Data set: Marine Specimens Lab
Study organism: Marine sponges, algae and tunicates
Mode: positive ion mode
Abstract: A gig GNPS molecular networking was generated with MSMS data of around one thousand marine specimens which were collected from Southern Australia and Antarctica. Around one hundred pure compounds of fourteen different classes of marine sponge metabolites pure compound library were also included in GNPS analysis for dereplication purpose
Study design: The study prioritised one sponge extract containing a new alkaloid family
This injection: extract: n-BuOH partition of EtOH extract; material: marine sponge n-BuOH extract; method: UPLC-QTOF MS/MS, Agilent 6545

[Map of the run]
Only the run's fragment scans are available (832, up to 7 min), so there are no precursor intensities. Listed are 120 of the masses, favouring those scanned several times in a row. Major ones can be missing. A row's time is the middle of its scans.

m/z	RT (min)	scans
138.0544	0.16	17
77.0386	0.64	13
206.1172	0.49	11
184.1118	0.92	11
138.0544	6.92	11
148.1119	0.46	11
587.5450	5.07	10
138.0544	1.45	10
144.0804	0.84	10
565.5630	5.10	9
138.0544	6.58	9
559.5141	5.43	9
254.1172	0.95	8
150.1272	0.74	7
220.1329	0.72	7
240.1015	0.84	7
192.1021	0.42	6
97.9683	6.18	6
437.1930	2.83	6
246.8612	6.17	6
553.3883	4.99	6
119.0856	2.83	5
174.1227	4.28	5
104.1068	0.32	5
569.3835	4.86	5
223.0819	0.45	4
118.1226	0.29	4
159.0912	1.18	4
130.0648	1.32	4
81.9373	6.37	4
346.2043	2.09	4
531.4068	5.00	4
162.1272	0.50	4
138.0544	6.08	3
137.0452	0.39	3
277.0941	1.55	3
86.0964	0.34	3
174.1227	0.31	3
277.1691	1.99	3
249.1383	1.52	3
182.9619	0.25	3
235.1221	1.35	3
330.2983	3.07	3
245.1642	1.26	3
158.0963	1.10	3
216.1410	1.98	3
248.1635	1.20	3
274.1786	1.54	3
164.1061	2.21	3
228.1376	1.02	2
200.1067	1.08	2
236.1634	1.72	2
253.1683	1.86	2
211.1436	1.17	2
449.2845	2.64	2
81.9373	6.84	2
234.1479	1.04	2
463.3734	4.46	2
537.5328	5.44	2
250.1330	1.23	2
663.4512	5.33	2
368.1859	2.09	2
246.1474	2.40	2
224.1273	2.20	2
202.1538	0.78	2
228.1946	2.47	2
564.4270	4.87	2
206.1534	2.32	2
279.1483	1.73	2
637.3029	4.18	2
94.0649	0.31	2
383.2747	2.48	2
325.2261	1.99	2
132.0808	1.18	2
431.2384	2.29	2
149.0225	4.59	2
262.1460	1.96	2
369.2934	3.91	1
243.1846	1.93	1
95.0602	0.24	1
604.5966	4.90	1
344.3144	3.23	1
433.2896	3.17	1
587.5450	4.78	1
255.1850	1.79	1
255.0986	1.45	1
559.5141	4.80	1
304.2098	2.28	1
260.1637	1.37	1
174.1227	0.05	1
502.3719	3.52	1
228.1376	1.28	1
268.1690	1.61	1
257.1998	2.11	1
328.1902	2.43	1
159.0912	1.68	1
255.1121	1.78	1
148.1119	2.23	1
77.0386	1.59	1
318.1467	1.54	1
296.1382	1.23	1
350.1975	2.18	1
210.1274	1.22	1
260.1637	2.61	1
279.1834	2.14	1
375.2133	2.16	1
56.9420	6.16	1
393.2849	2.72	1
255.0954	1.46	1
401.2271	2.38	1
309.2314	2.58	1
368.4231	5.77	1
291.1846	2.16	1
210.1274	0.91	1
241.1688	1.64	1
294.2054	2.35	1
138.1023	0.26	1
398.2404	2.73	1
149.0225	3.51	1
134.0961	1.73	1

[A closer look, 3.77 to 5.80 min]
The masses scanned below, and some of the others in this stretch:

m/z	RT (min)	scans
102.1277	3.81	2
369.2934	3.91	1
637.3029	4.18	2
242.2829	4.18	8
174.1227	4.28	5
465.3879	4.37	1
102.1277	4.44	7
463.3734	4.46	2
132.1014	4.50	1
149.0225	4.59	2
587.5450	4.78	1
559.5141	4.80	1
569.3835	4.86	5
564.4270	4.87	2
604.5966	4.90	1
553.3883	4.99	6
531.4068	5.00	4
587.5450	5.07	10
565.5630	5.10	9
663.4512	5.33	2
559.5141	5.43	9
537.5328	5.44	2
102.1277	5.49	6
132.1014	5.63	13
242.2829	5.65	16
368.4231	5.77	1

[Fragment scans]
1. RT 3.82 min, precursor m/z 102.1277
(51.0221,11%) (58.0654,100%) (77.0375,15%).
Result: Likely formula C6H15N ([M+H]+, ion C6H16N+). Class: Organonitrogen compounds.
Ranked candidates: Triethylamine, CCN(CC)CC as [M+H]+ 0.40; trimethyl(propyl)azanium, CCC[N+](C)(C)C as [M]+ 0.22; N,N-dimethylbutylamine, CCCCN(C)C as [M+H]+ 0.05; diethyl(dimethyl)azanium, CC[N+](C)(C)CC as [M]+ 0.04; other 0.29

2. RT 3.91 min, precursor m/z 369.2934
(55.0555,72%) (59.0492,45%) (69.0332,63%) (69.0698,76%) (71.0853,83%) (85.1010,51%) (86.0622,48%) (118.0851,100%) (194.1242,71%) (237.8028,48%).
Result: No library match. Formula: undetermined. Low-mass fragments fit 118.0851 C5H12NO2+, 85.1010 C6H13+, 71.0853 C5H11+, 69.0698 C5H9+, 55.0555 C4H7+.

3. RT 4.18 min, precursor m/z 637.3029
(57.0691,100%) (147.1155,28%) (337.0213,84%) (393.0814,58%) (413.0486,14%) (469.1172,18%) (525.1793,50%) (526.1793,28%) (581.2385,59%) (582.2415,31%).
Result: Fragments: 581.2385 C29H43O8P2+, 525.1793 C25H35O8P2+, 57.0691 C4H9+. Likely formula C33H50O8P2 ([M+H]+, ion C33H51O8P2+).
Ranked candidates for C33H50O8P2 [M+H]+: CC(C)(C)c1ccc(OP2(=O)OCC3(CO2)COP(=O)(Oc2ccc(C(C)(C)C)cc2C(C)(C)C)OC3)c(C(C)(C)C)c1 0.48; other 0.52

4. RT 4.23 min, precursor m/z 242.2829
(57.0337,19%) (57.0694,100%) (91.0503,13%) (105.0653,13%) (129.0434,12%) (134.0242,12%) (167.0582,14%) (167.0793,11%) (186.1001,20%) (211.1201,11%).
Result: The ion is C16H36N+. Some main peaks are unassigned, so the spectrum may be mixed.

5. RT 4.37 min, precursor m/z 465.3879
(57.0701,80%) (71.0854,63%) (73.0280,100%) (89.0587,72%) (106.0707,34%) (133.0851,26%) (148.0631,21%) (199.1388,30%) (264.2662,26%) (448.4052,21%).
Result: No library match. Formula: undetermined. Low-mass fragments fit 89.0587 C4H9O2+, 73.0280 C3H5O2+, 71.0854 C5H11+, 57.0701 C4H9+. Often a marker: 89.0587 (polyethylene glycol unit); isomers are possible.

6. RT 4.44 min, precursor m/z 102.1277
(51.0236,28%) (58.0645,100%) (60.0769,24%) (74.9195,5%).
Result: Likely formula C6H15N ([M+H]+, ion C6H16N+).
Ranked candidates for C6H15N [M+H]+: 1,3-Dimethylbutylamine, CC(C)CC(C)N 0.35; 4-methylpentan-1-amine, CC(C)CCCN 0.11; methanidyl(pentan-2-yl)azanium, [CH2-][NH2+]C(C)CCC 0.10; Dipropylamine, CCCNCCC 0.06; other 0.38

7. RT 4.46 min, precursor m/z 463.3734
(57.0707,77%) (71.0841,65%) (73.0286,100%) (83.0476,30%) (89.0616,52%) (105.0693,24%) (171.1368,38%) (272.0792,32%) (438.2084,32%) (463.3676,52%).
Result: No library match. Formula: undetermined. Low-mass fragments fit 73.0286 C3H5O2+, 71.0841 C5H11+, 57.0707 C4H9+.

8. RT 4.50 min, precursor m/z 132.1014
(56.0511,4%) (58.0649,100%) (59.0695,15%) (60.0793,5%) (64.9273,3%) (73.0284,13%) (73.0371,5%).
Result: The ion is C6H14NO2+.
Ranked candidates: Beta-alanine betaine, C[N+](C)(C)CCC(=O)[O-] as [M]+ 0.26; Alanine betaine, CC(C(=O)[O-])[N+](C)(C)C as [M+H]+ 0.06; (3-hydroxy-2-oxopropyl)-trimethylazanium, C[N+](C)(C)CC(=O)CO as [M]+ 0.06; (2-methoxy-2-oxoethyl)-trimethylazanium, COC(=O)C[N+](C)(C)C as [M]+ 0.04; other 0.58

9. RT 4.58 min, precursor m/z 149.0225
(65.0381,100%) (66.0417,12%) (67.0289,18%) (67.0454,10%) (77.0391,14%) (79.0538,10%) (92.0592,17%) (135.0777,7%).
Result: The ion is C8H5O3+. This scan alone may not settle the call.

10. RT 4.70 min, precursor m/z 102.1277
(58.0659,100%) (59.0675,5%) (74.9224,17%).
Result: Likely formula C6H15N ([M+H]+, ion C6H16N+). Class: Organonitrogen compounds.
Ranked candidates for C6H15N [M+H]+: Triethylamine, CCN(CC)CC 0.38; 1,3-Dimethylbutylamine, CC(C)CC(C)N 0.12; Dipropylamine, CCCNCCC 0.09; other 0.41

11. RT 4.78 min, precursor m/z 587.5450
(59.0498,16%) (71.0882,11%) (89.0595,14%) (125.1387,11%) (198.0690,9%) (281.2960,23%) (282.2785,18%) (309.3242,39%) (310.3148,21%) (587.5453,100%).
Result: [M+Na]+ of C36H72N2O2; a weak lead is N-[2-(hexadecanoylamino)ethyl]octadecanamide, CCCCCCCCCCCCCCCCCC(=O)NCCNC(=O)CCCCCCCCCCCCCCC or something close to it. This ion alone may not settle the call.

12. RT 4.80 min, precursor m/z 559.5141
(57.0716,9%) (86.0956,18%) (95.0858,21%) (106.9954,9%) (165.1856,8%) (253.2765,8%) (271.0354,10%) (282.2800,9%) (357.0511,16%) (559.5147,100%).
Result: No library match. Formula: undetermined. Low-mass fragments fit 95.0858 C7H11+, 86.0956 C5H12N+. Often a marker: 86.0956 (leucine or isoleucine immonium); isomers are possible.

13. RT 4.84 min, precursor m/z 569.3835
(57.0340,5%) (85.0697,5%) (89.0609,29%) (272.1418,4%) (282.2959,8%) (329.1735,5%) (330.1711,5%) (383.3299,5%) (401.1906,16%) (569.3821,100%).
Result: Likely formula C30H58O6S ([M+Na]+, ion C30H58NaO6S+). This ion alone may not settle the call.

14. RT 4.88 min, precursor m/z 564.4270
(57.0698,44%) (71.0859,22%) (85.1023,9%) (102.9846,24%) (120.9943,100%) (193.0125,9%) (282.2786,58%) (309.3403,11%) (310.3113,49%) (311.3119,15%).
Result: Elutes with scan 13, and the two masses fit one molecule, C30H58O6S, as [M+Na]+ there and [M+NH4]+ here. That would make the ion C30H62NO6S+.

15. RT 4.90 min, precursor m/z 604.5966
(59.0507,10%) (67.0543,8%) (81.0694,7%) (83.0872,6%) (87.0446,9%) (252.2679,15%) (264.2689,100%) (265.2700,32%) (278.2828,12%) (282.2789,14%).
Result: Assigned ions: 282.2789 C18H36NO+, 278.2828 C19H36N+, 264.2689 C18H34N+, 252.2679 C17H34N+, 87.0446 C4H7O2+, 67.0543 C5H7+. Likely formula C40H79NO3 ([M+H-H2O]+, ion C40H78NO2+). Class: Sphingolipids.

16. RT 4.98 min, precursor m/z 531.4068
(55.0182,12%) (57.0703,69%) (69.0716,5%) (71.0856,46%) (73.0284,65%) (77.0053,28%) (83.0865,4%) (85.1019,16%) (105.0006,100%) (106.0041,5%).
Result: Fragments: 105.0006 C3H5O2S+, 73.0284 C3H5O2+, 71.0856 C5H11+, 57.0703 C4H9+. [M+H]+ of C30H58O5S; probably CCCCCCCCCCCCOC(=O)CCSCCC(=O)OCCCCCCC(O)CCCCC or a near isomer.

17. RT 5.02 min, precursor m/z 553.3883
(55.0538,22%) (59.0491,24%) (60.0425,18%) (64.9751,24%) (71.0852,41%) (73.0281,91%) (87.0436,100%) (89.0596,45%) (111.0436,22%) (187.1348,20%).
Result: Comes out with scan 16, and together they fit one molecule, C30H58O5S, as [M+H]+ there and [M+Na]+ here. The ion is then C30H58NaO5S+.
Ranked candidates for C30H58O5S [M+Na]+: Didodecyl 3,3'-sulphinylbispropionate, CCCCCCCCCCCCOC(=O)CC[S+]([O-])CCC(=O)OCCCCCCCCCCCC 0.24; other 0.76

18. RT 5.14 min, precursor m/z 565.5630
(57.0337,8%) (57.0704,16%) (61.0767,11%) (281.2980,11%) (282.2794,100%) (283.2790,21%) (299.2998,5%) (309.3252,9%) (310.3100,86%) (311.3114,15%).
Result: [M+H]+ of C36H72N2O2; a weak lead is N-[2-(hexadecanoylamino)ethyl]octadecanamide, CCCCCCCCCCCCCCCCCC(=O)NCCNC(=O)CCCCCCCCCCCCCCC or something close to it.

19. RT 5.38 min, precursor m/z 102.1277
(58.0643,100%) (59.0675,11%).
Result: Likely formula C6H15N ([M+H]+, ion C6H16N+). This scan alone may not settle the call.
Ranked candidates for C6H15N [M+H]+: Triethylamine, CCN(CC)CC 0.32; hexylamine, CCCCCCN 0.05; 1,3-Dimethylbutylamine, CC(C)CC(C)N 0.03; other 0.60

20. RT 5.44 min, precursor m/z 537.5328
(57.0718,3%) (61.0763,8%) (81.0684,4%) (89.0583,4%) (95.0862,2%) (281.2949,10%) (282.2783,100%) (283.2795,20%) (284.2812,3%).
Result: [M+H]+ of C34H68N2O2; a weak lead is N-[2-(hexadecanoylamino)ethyl]hexadecanamide, CCCCCCCCCCCCCCCC(=O)NCCNC(=O)CCCCCCCCCCCCCCC or something close to it.

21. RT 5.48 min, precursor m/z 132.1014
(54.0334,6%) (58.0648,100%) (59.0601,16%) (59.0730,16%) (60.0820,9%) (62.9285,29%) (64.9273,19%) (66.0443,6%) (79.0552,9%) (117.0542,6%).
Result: Fragments: 79.0552 C6H7+, 58.0648 C3H8N+. The ion is C6H14NO2+.
Ranked candidates: Beta-alanine betaine, C[N+](C)(C)CCC(=O)[O-] as [M]+ 0.26; Alanine betaine, CC(C(=O)[O-])[N+](C)(C)C as [M+H]+ 0.06; (3-hydroxy-2-oxopropyl)-trimethylazanium, C[N+](C)(C)CC(=O)CO as [M]+ 0.06; (2-methoxy-2-oxoethyl)-trimethylazanium, COC(=O)C[N+](C)(C)C as [M]+ 0.04; other 0.58

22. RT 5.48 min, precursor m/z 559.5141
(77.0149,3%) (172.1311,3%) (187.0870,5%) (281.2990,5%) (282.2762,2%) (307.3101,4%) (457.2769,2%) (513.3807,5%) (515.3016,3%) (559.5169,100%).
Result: Elutes with scan 20, and together they fit one molecule, C34H68N2O2, as [M+H]+ there and [M+Na]+ here. The ion is then C34H68N2NaO2+.

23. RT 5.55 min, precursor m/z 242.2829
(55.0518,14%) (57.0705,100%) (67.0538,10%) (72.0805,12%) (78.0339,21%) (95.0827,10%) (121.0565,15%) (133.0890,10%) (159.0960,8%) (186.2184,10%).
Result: Peaks explained: 72.0805 C4H10N+, 57.0705 C4H9+. The ion is C16H36N+.

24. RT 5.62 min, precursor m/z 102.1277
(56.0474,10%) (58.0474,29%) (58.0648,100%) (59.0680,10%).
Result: Likely formula C6H15N ([M+H]+, ion C6H16N+).
Ranked candidates for C6H15N [M+H]+: Triethylamine, CCN(CC)CC 0.38; Dipropylamine, CCCNCCC 0.10; 1,3-Dimethylbutylamine, CC(C)CC(C)N 0.09; N,N-dimethylbutylamine, CCCCN(C)C 0.08; other 0.35

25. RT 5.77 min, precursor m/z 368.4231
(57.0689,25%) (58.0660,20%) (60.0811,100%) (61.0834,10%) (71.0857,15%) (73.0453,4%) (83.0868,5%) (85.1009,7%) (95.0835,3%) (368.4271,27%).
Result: [M]+ of C25H54N; probably docosyl(trimethyl)azanium, CCCCCCCCCCCCCCCCCCCCCC[N+](C)(C)C or a near isomer. Class: Organonitrogen compounds.

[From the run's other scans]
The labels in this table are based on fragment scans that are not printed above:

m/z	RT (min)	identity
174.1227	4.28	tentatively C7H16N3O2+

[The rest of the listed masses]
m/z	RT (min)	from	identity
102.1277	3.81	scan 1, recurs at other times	probably C6H15N [M+H]+ (perhaps background, or a peak's tail)
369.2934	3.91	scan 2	unknown
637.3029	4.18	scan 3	probably C33H50O8P2 [M+H]+
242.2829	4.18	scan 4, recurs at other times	probably C16H36N+ (the spectrum may be mixed) (perhaps background, or a peak's tail)
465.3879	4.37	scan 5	unknown
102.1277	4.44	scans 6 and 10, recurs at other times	probably C6H15N [M+H]+ (perhaps background, or a peak's tail)
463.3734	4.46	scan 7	unknown
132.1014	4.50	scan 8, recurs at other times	C6H14NO2+ (perhaps background, or a peak's tail)
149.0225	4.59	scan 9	probably C8H5O3+
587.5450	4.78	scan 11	tentatively N-[2-(hexadecanoylamino)ethyl]octadecanamide or an isomer, C36H72N2O2 [M+Na]+, usually a lab contaminant
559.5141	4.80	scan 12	unknown
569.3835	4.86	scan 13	probably C30H58O6S [M+Na]+
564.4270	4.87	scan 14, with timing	probably [M+NH4]+ of the molecule that gives 569.3835 (C30H58O6S)
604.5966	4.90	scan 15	probably C40H79NO3 [M+H-H2O]+
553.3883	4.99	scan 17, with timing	probably [M+Na]+ of the molecule that gives 531.4068 (likely CCCCCCCCCCCCOC(=O)CCSCCC(=O)OCCCCCCC(O)CCCCC or an isomer), usually a lab contaminant
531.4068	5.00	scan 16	likely CCCCCCCCCCCCOC(=O)CCSCCC(=O)OCCCCCCC(O)CCCCC or an isomer, C30H58O5S [M+H]+, usually a lab contaminant
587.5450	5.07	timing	probably [M+Na]+ of the molecule that gives 565.5630 (tentatively N-[2-(hexadecanoylamino)ethyl]octadecanamide or an isomer), usually a lab contaminant
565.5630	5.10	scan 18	tentatively N-[2-(hexadecanoylamino)ethyl]octadecanamide or an isomer, C36H72N2O2 [M+H]+, usually a lab contaminant
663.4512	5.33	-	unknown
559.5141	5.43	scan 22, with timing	probably [M+Na]+ of the molecule that gives 537.5328 (tentatively N-[2-(hexadecanoylamino)ethyl]hexadecanamide or an isomer), usually a lab contaminant
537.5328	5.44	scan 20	tentatively N-[2-(hexadecanoylamino)ethyl]hexadecanamide or an isomer, C34H68N2O2 [M+H]+, usually a lab contaminant
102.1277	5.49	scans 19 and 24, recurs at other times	probably C6H15N [M+H]+ (perhaps background, or a peak's tail)
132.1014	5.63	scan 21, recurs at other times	C6H14NO2+ (perhaps background, or a peak's tail)
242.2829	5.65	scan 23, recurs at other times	C16H36N+ (perhaps background, or a peak's tail)
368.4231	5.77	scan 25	likely docosyl(trimethyl)azanium or an isomer, C25H54N [M]+, usually a lab contaminant

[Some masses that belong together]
- At 4.86 min, 2 masses probably come from one molecule, C30H58O6S: 569.3835 [M+Na]+ and 564.4270 [M+NH4]+.
- At 5.00 min, 2 masses probably come from one molecule, likely CCCCCCCCCCCCOC(=O)CCSCCC(=O)OCCCCCCC(O)CCCCC or an isomer (C30H58O5S), usually a lab contaminant: 531.4068 [M+H]+ and 553.3883 [M+Na]+.
- At 5.10 min, 2 masses probably come from one molecule, tentatively N-[2-(hexadecanoylamino)ethyl]octadecanamide or an isomer (C36H72N2O2), usually a lab contaminant: 565.5630 [M+H]+ and 587.5450 [M+Na]+.
- At 5.44 min, 2 masses probably come from one molecule, tentatively N-[2-(hexadecanoylamino)ethyl]hexadecanamide or an isomer (C34H68N2O2), usually a lab contaminant: 537.5328 [M+H]+ and 559.5141 [M+Na]+.